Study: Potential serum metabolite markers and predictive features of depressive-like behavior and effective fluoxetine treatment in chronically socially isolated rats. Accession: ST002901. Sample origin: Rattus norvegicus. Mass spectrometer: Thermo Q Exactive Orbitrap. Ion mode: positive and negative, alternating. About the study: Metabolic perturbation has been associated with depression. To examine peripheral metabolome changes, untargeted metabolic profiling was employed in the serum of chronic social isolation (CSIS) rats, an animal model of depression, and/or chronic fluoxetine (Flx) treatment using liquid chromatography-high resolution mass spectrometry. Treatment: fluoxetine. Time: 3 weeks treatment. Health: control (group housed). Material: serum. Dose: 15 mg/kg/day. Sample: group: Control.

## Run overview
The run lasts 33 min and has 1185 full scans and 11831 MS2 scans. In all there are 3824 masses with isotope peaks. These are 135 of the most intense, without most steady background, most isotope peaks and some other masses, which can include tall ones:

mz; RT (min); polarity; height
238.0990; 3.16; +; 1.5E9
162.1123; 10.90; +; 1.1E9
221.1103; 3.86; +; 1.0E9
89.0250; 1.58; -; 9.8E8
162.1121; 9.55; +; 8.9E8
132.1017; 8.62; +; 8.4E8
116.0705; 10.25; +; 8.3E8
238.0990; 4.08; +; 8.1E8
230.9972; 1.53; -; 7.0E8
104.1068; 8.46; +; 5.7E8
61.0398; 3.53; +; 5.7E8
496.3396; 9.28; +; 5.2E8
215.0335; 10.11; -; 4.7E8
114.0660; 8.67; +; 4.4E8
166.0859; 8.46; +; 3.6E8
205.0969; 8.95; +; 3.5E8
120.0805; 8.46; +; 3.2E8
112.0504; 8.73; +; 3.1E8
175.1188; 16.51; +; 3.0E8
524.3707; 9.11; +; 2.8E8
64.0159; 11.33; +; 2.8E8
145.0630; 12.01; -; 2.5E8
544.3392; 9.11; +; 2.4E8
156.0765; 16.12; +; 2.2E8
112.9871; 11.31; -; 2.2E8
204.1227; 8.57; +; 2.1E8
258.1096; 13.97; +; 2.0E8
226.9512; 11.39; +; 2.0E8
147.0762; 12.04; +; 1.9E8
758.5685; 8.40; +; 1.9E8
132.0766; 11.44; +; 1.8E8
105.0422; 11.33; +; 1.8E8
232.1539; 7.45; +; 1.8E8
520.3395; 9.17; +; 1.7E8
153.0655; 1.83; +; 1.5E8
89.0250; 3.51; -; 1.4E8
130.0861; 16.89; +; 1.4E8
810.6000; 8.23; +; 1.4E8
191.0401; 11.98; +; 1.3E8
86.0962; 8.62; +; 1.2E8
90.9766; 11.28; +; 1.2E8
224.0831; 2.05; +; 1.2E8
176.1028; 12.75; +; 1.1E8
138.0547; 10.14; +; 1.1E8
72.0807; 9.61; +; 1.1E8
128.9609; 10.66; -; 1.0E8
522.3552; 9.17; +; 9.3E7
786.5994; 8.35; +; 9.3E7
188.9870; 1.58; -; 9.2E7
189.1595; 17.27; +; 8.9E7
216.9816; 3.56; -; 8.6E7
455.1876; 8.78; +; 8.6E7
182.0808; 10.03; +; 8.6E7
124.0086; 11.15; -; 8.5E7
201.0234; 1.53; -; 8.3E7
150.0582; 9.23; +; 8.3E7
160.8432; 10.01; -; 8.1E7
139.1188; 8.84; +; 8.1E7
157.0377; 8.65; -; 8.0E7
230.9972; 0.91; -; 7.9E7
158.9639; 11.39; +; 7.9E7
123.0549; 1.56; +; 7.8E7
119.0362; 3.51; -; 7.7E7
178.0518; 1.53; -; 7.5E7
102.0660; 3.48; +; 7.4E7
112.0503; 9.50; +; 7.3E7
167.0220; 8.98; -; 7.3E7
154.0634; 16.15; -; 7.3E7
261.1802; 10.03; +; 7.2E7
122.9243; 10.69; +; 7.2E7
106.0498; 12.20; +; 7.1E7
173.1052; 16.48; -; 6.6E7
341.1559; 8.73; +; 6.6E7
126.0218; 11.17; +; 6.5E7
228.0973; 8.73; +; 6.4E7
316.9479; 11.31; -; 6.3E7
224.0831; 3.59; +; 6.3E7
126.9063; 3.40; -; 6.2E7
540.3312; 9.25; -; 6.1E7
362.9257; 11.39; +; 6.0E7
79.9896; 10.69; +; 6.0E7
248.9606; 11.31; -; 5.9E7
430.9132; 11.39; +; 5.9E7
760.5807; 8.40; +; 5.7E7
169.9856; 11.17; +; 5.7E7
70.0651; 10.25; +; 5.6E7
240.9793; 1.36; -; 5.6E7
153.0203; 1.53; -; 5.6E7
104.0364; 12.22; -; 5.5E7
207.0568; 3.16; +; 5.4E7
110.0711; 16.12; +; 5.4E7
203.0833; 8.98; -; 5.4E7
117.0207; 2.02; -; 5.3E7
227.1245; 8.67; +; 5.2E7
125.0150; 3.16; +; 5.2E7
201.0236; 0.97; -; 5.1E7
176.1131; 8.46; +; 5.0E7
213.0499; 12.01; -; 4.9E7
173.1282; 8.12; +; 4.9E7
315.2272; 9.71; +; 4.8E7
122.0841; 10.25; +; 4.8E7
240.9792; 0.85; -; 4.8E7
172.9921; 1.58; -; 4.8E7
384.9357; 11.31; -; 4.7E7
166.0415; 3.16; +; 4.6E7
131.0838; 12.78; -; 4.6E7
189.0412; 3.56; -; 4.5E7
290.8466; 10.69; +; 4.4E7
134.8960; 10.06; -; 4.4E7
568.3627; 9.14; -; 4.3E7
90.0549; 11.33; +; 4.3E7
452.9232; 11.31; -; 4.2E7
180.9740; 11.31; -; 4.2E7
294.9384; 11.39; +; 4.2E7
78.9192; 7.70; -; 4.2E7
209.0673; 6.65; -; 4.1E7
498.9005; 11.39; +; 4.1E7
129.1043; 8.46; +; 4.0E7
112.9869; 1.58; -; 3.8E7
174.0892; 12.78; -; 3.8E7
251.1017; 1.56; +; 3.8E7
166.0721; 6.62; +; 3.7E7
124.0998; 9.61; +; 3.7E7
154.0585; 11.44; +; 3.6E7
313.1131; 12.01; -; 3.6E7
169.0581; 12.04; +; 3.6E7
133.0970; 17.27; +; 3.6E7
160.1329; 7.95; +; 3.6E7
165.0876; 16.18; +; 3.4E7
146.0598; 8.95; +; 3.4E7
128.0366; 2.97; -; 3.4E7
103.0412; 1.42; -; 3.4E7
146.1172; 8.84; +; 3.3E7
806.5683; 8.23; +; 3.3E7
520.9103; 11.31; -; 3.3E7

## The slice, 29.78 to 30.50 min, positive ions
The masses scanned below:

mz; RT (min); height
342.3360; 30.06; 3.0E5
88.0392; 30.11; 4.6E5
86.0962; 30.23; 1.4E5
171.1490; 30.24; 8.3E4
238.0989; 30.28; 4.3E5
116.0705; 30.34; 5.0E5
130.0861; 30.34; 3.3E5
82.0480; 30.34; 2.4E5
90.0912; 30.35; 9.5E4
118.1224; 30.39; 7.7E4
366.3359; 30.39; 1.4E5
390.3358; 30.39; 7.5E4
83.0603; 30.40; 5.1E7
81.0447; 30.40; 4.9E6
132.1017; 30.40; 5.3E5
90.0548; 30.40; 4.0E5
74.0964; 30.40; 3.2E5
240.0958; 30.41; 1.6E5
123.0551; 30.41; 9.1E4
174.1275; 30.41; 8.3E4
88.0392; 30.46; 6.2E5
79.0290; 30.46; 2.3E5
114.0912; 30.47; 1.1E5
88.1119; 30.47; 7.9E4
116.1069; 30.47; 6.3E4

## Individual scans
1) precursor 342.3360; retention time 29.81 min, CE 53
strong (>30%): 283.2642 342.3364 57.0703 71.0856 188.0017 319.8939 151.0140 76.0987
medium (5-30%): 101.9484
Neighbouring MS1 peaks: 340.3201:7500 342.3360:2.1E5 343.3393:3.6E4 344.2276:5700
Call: Composition C21H44NO2+; not identified further.
Annotated peaks:
  342.3364: C21H44NO2+ precursor
  283.2642: C18H35O2+
  71.0856: C5H11+
  57.0703: C4H9+

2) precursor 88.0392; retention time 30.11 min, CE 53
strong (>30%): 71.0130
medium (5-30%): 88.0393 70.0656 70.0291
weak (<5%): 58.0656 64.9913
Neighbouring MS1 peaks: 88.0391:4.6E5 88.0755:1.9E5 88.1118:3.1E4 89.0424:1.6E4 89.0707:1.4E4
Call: Composition C3H6NO2+; not identified further.
Annotated peaks:
  88.0393: C3H6NO2+ precursor
  71.0130: C3H3O2+
  70.0291: C3H4NO+

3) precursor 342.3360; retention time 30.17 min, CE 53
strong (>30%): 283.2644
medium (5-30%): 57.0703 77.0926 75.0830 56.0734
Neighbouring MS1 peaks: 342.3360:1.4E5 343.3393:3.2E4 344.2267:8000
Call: Composition C21H44NO2+; not identified further.
Possible structures for C21H44NO2 [M]+ (probability):
  hexadecanoylcholine, CCCCCCCCCCCCCCCC(=O)OCC[N+](C)(C)C 24%
  something else 76%
Annotated peaks:
  283.2644: C18H35O2+
  57.0703: C4H9+

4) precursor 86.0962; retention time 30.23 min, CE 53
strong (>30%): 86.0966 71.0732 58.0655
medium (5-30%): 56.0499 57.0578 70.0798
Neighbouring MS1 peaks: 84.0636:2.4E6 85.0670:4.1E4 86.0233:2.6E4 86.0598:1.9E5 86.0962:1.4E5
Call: Composition C5H12N+; not identified further. Likely class: Organonitrogen compounds.
Annotated peaks:
  86.0966: C5H12N+ precursor
  58.0655: C3H8N+
  56.0499: C3H6N+

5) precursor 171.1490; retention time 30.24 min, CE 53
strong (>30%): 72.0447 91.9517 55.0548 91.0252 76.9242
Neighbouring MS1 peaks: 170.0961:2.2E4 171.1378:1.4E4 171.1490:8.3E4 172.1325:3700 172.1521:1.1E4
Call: Composition C9H19N2O+; not identified further. Likely class: Organic carbonic acids and derivatives.
Possible structures for C9H18N2O [M+H]+ (probability):
  3-Cyclohexyl-1,1-dimethylurea, CN(C)C(=O)NC1CCCCC1 25%
  something else 75%
Annotated peaks:
  72.0447: C3H6NO+
  55.0548: C4H7+

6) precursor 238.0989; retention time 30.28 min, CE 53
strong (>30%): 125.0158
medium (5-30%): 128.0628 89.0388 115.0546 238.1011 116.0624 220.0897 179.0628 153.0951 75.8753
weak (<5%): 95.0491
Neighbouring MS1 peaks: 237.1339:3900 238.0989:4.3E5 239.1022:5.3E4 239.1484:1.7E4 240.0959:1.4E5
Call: Composition C13H17ClNO+; not identified further. Likely class: Benzene and substituted derivatives.
Annotated peaks:
  238.1011: C13H17ClNO+ precursor
  220.0897: C13H15ClN+
  179.0628: C11H12Cl+
  128.0628: C10H8+•
  125.0158: C7H6Cl+
  115.0546: C9H7+
  95.0491: C6H7O+
  89.0388: C7H5+

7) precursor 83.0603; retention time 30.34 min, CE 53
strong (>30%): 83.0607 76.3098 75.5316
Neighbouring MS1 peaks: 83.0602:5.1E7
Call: Composition C4H7N2+; not identified further. A better scan would help confirm this.

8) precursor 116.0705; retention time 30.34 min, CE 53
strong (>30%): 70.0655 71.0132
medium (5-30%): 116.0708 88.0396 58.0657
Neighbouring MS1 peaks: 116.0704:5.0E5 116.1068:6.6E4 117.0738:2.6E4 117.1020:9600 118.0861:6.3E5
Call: [M+H]+ of C5H9NO2; best candidate, uncertain: Proline, O=C(O)C1CCCN1. Likely class: Carboxylic acids and derivatives.
Possible structures for C5H9NO2 [M+H]+ (probability):
  Proline, O=C(O)C1CCCN1 59%
  something else 41%
Annotated peaks:
  116.0708: C5H10NO2+ precursor
  88.0396: C3H6NO2+
  71.0132: C3H3O2+
  70.0655: C4H8N+
  58.0657: C3H8N+

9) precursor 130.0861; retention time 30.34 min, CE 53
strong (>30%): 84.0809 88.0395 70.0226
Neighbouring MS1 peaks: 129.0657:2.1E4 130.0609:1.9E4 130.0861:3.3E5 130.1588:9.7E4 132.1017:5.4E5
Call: Likely formula C6H11NO2 ([M+H]+, ion C6H12NO2+). Likely class: Carboxylic acids and derivatives.
Possible structures for C6H11NO2 [M+H]+ (probability):
  Pipecolic acid, O=C(O)C1CCCCN1 10%
  something else 90%
Annotated peaks:
  88.0395: C3H6NO2+
  84.0809: C5H10N+

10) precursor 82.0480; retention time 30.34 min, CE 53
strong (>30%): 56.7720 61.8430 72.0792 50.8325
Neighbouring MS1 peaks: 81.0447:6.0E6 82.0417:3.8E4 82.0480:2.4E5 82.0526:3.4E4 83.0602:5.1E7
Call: Composition C4H5N2+; not identified further. What was isolated is the M+1 isotope of that ion.

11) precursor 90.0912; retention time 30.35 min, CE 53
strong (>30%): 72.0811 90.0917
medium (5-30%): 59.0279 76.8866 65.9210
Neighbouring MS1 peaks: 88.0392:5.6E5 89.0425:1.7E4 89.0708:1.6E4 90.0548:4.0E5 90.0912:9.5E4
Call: Likely formula C4H11NO ([M+H]+, ion C4H12NO+). The spectrum may be mixed.
Possible structures for C4H11NO [M+H]+ (probability):
  Dimethylethanolamine, CN(C)CCO 41%
  2-(ethylamino)ethanol, CCNCCO 12%
  1-hydroxypropan-2-yl(methanidyl)azanium, [CH2-][NH2+]C(C)CO 8%
  something else 39%
Annotated peaks:
  90.0917: C4H12NO+ precursor
  72.0811: C4H10N+

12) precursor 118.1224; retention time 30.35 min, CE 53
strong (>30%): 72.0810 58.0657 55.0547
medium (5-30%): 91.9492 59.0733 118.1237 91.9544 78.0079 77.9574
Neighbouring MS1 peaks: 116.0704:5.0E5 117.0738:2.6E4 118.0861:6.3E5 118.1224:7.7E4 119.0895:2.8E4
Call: Composition C6H16NO+; not identified further. Likely class: Organonitrogen compounds.
Possible structures for C6H16NO [M]+ (probability):
  2-methylcholine, CC(O)C[N+](C)(C)C 10%
  something else 90%
Annotated peaks:
  118.1237: C6H16NO+ precursor
  72.0810: C4H10N+
  58.0657: C3H8N+
  55.0547: C4H7+

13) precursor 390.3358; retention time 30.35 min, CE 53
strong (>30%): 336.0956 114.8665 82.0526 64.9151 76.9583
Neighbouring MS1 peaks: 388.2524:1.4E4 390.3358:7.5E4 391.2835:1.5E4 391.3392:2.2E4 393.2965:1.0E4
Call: Composition C25H44NO2+; not identified further. A better scan would help confirm this. Much of the strong signal is not assigned to this ion.

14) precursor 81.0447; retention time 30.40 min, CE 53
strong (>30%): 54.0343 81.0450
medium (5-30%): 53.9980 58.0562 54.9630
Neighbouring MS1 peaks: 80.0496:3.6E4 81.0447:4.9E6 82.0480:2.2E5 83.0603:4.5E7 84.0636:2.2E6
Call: Likely formula C4H4N2 ([M+H]+, ion C4H5N2+).
Possible structures for C4H4N2 [M+H]+ (probability):
  Pyridazine, c1ccnnc1 8%
  Pyrimidine, c1cncnc1 8%
  Pyrazine, c1cnccn1 5%
  something else 79%
Annotated peaks:
  81.0450: C4H5N2+ precursor
  54.0343: C3H4N+

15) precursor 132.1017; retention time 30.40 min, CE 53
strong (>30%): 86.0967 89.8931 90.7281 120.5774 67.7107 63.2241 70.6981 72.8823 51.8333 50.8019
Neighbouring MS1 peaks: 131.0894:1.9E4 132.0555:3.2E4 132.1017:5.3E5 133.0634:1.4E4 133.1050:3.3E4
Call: Likely formula C6H13NO2 ([M+H]+, ion C6H14NO2+). Much of the strong signal is not assigned to this ion.

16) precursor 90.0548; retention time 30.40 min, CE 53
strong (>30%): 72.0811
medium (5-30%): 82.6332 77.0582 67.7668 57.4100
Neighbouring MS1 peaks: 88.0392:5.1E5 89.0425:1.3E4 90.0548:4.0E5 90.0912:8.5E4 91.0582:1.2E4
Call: Composition C3H8NO2+; not identified further. A better scan would help confirm this. Much of the strong signal is not assigned to this ion.

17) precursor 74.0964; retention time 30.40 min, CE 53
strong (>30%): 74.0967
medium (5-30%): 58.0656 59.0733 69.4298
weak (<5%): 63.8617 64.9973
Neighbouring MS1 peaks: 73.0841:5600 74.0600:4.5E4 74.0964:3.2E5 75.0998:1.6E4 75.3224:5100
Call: Composition C4H12N+; not identified further. Likely class: Organonitrogen compounds.
Annotated peaks:
  74.0967: C4H12N+ precursor
  58.0656: C3H8N+

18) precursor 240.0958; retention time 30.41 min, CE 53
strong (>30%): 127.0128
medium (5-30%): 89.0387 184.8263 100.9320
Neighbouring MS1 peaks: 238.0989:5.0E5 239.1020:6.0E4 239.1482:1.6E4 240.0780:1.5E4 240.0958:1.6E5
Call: Composition C13H17ClNO+; not identified further. What was isolated is the M+2 isotope of that ion.

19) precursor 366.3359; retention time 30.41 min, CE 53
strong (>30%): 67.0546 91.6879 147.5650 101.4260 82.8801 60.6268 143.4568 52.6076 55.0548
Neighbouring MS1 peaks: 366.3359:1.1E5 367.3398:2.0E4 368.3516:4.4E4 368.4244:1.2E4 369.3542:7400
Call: Composition C23H44NO2+; not identified further. Much of the strong signal is not assigned to this ion.

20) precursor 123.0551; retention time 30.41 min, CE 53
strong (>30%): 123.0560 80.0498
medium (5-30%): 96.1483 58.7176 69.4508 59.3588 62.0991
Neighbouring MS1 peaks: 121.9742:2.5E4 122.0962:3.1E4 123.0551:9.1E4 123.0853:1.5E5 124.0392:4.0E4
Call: Composition C6H7N2O+; not identified further. A better scan would help confirm this. The spectrum may be mixed.

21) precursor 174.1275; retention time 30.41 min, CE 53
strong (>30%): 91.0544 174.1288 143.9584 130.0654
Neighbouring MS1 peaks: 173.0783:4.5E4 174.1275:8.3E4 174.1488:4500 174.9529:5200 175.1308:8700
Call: Likely formula C12H15N ([M+H]+, ion C12H16N+).
Possible structures for C12H15N [M+H]+ (probability):
  C#CCNC(C)Cc1ccccc1 34%
  something else 66%
Annotated peaks:
  174.1288: C12H16N+ precursor
  130.0654: C9H8N+
  91.0544: C7H7+

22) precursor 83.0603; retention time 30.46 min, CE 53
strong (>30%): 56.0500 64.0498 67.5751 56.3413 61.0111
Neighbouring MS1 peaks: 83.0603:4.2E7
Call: Likely formula C4H6N2 ([M+H]+, ion C4H7N2+). Much of the strong signal is not assigned to this ion.

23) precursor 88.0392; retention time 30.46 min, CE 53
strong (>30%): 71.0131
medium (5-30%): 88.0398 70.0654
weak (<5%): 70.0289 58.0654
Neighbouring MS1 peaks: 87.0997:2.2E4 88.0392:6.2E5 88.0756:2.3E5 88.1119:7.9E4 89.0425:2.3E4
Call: Composition C3H6NO2+; not identified further.
Annotated peaks:
  88.0398: C3H6NO2+ precursor
  71.0131: C3H3O2+
  70.0289: C3H4NO+

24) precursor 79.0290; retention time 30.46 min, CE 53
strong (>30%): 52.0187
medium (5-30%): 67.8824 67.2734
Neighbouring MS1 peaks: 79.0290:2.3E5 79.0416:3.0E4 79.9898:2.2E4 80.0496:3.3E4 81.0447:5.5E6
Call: Ion formula probably C4H3N2+.
Annotated peaks:
  52.0187: C3H2N+

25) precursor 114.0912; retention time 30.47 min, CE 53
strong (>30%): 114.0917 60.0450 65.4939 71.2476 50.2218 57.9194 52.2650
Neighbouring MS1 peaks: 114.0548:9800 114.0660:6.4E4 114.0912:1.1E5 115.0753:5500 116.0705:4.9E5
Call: Ion formula probably C6H12NO+. A better scan would help confirm this. Much of the strong signal is not assigned to this ion.

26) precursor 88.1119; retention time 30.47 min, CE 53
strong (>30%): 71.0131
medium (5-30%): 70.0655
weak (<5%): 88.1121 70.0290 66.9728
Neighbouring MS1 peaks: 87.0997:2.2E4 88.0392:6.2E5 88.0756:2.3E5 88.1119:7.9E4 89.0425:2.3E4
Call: Ion formula probably C5H14N+. Much of the strong signal is not assigned to this ion. The spectrum may be mixed.

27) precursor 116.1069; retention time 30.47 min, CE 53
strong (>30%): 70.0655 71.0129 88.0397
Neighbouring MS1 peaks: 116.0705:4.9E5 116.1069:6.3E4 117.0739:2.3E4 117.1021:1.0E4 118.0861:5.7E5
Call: Composition C6H14NO+; not identified further.
Annotated peaks:
  70.0655: C4H8N+

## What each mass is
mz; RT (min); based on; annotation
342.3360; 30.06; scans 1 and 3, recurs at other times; C21H44NO2+ (perhaps background, or a peak's tail)
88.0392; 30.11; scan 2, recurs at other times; C3H6NO2+ (perhaps background, or a peak's tail)
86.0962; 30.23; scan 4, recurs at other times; C5H12N+ (perhaps background, or a peak's tail)
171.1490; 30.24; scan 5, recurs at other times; C9H19N2O+ (perhaps background, or a peak's tail)
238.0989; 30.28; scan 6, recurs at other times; C13H17ClNO+ (perhaps background, or a peak's tail)
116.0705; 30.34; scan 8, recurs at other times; tentatively Proline, C5H9NO2 [M+H]+ (perhaps background, or a peak's tail)
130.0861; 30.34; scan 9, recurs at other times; probably C6H11NO2 [M+H]+ (perhaps background, or a peak's tail)
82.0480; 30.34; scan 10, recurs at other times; perhaps an isotope peak of C4H5N2+ (perhaps background, or a peak's tail)
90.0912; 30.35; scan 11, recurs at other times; probably C4H11NO [M+H]+ (the spectrum may be mixed) (perhaps background, or a peak's tail)
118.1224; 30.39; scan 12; C6H16NO+
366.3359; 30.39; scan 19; probably C23H44NO2+ (the spectrum may be mixed)
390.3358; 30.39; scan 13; probably C25H44NO2+ (the spectrum may be mixed)
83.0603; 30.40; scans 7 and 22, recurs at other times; probably C4H6N2 [M+H]+ (the spectrum may be mixed) (perhaps background, or a peak's tail)
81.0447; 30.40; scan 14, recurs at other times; probably C4H4N2 [M+H]+ (perhaps background, or a peak's tail)
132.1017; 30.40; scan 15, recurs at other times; probably C6H13NO2 [M+H]+ (the spectrum may be mixed) (perhaps background, or a peak's tail)
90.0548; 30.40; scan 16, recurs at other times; probably C3H8NO2+ (the spectrum may be mixed) (perhaps background, or a peak's tail)
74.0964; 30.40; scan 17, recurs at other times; C4H12N+ (perhaps background, or a peak's tail)
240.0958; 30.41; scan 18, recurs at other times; perhaps an isotope peak of C13H17ClNO+ (perhaps background, or a peak's tail)
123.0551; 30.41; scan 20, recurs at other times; probably C6H7N2O+ (the spectrum may be mixed) (perhaps background, or a peak's tail)
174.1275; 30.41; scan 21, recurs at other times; probably C12H15N [M+H]+ (perhaps background, or a peak's tail)
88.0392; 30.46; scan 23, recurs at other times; C3H6NO2+ (perhaps background, or a peak's tail)
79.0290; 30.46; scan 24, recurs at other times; tentatively C4H3N2+ (perhaps background, or a peak's tail)
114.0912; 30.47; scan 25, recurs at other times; tentatively C6H12NO+ (the spectrum may be mixed) (perhaps background, or a peak's tail)
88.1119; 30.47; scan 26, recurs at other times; tentatively C5H14N+ (the spectrum may be mixed) (perhaps background, or a peak's tail)
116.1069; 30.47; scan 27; C6H14NO+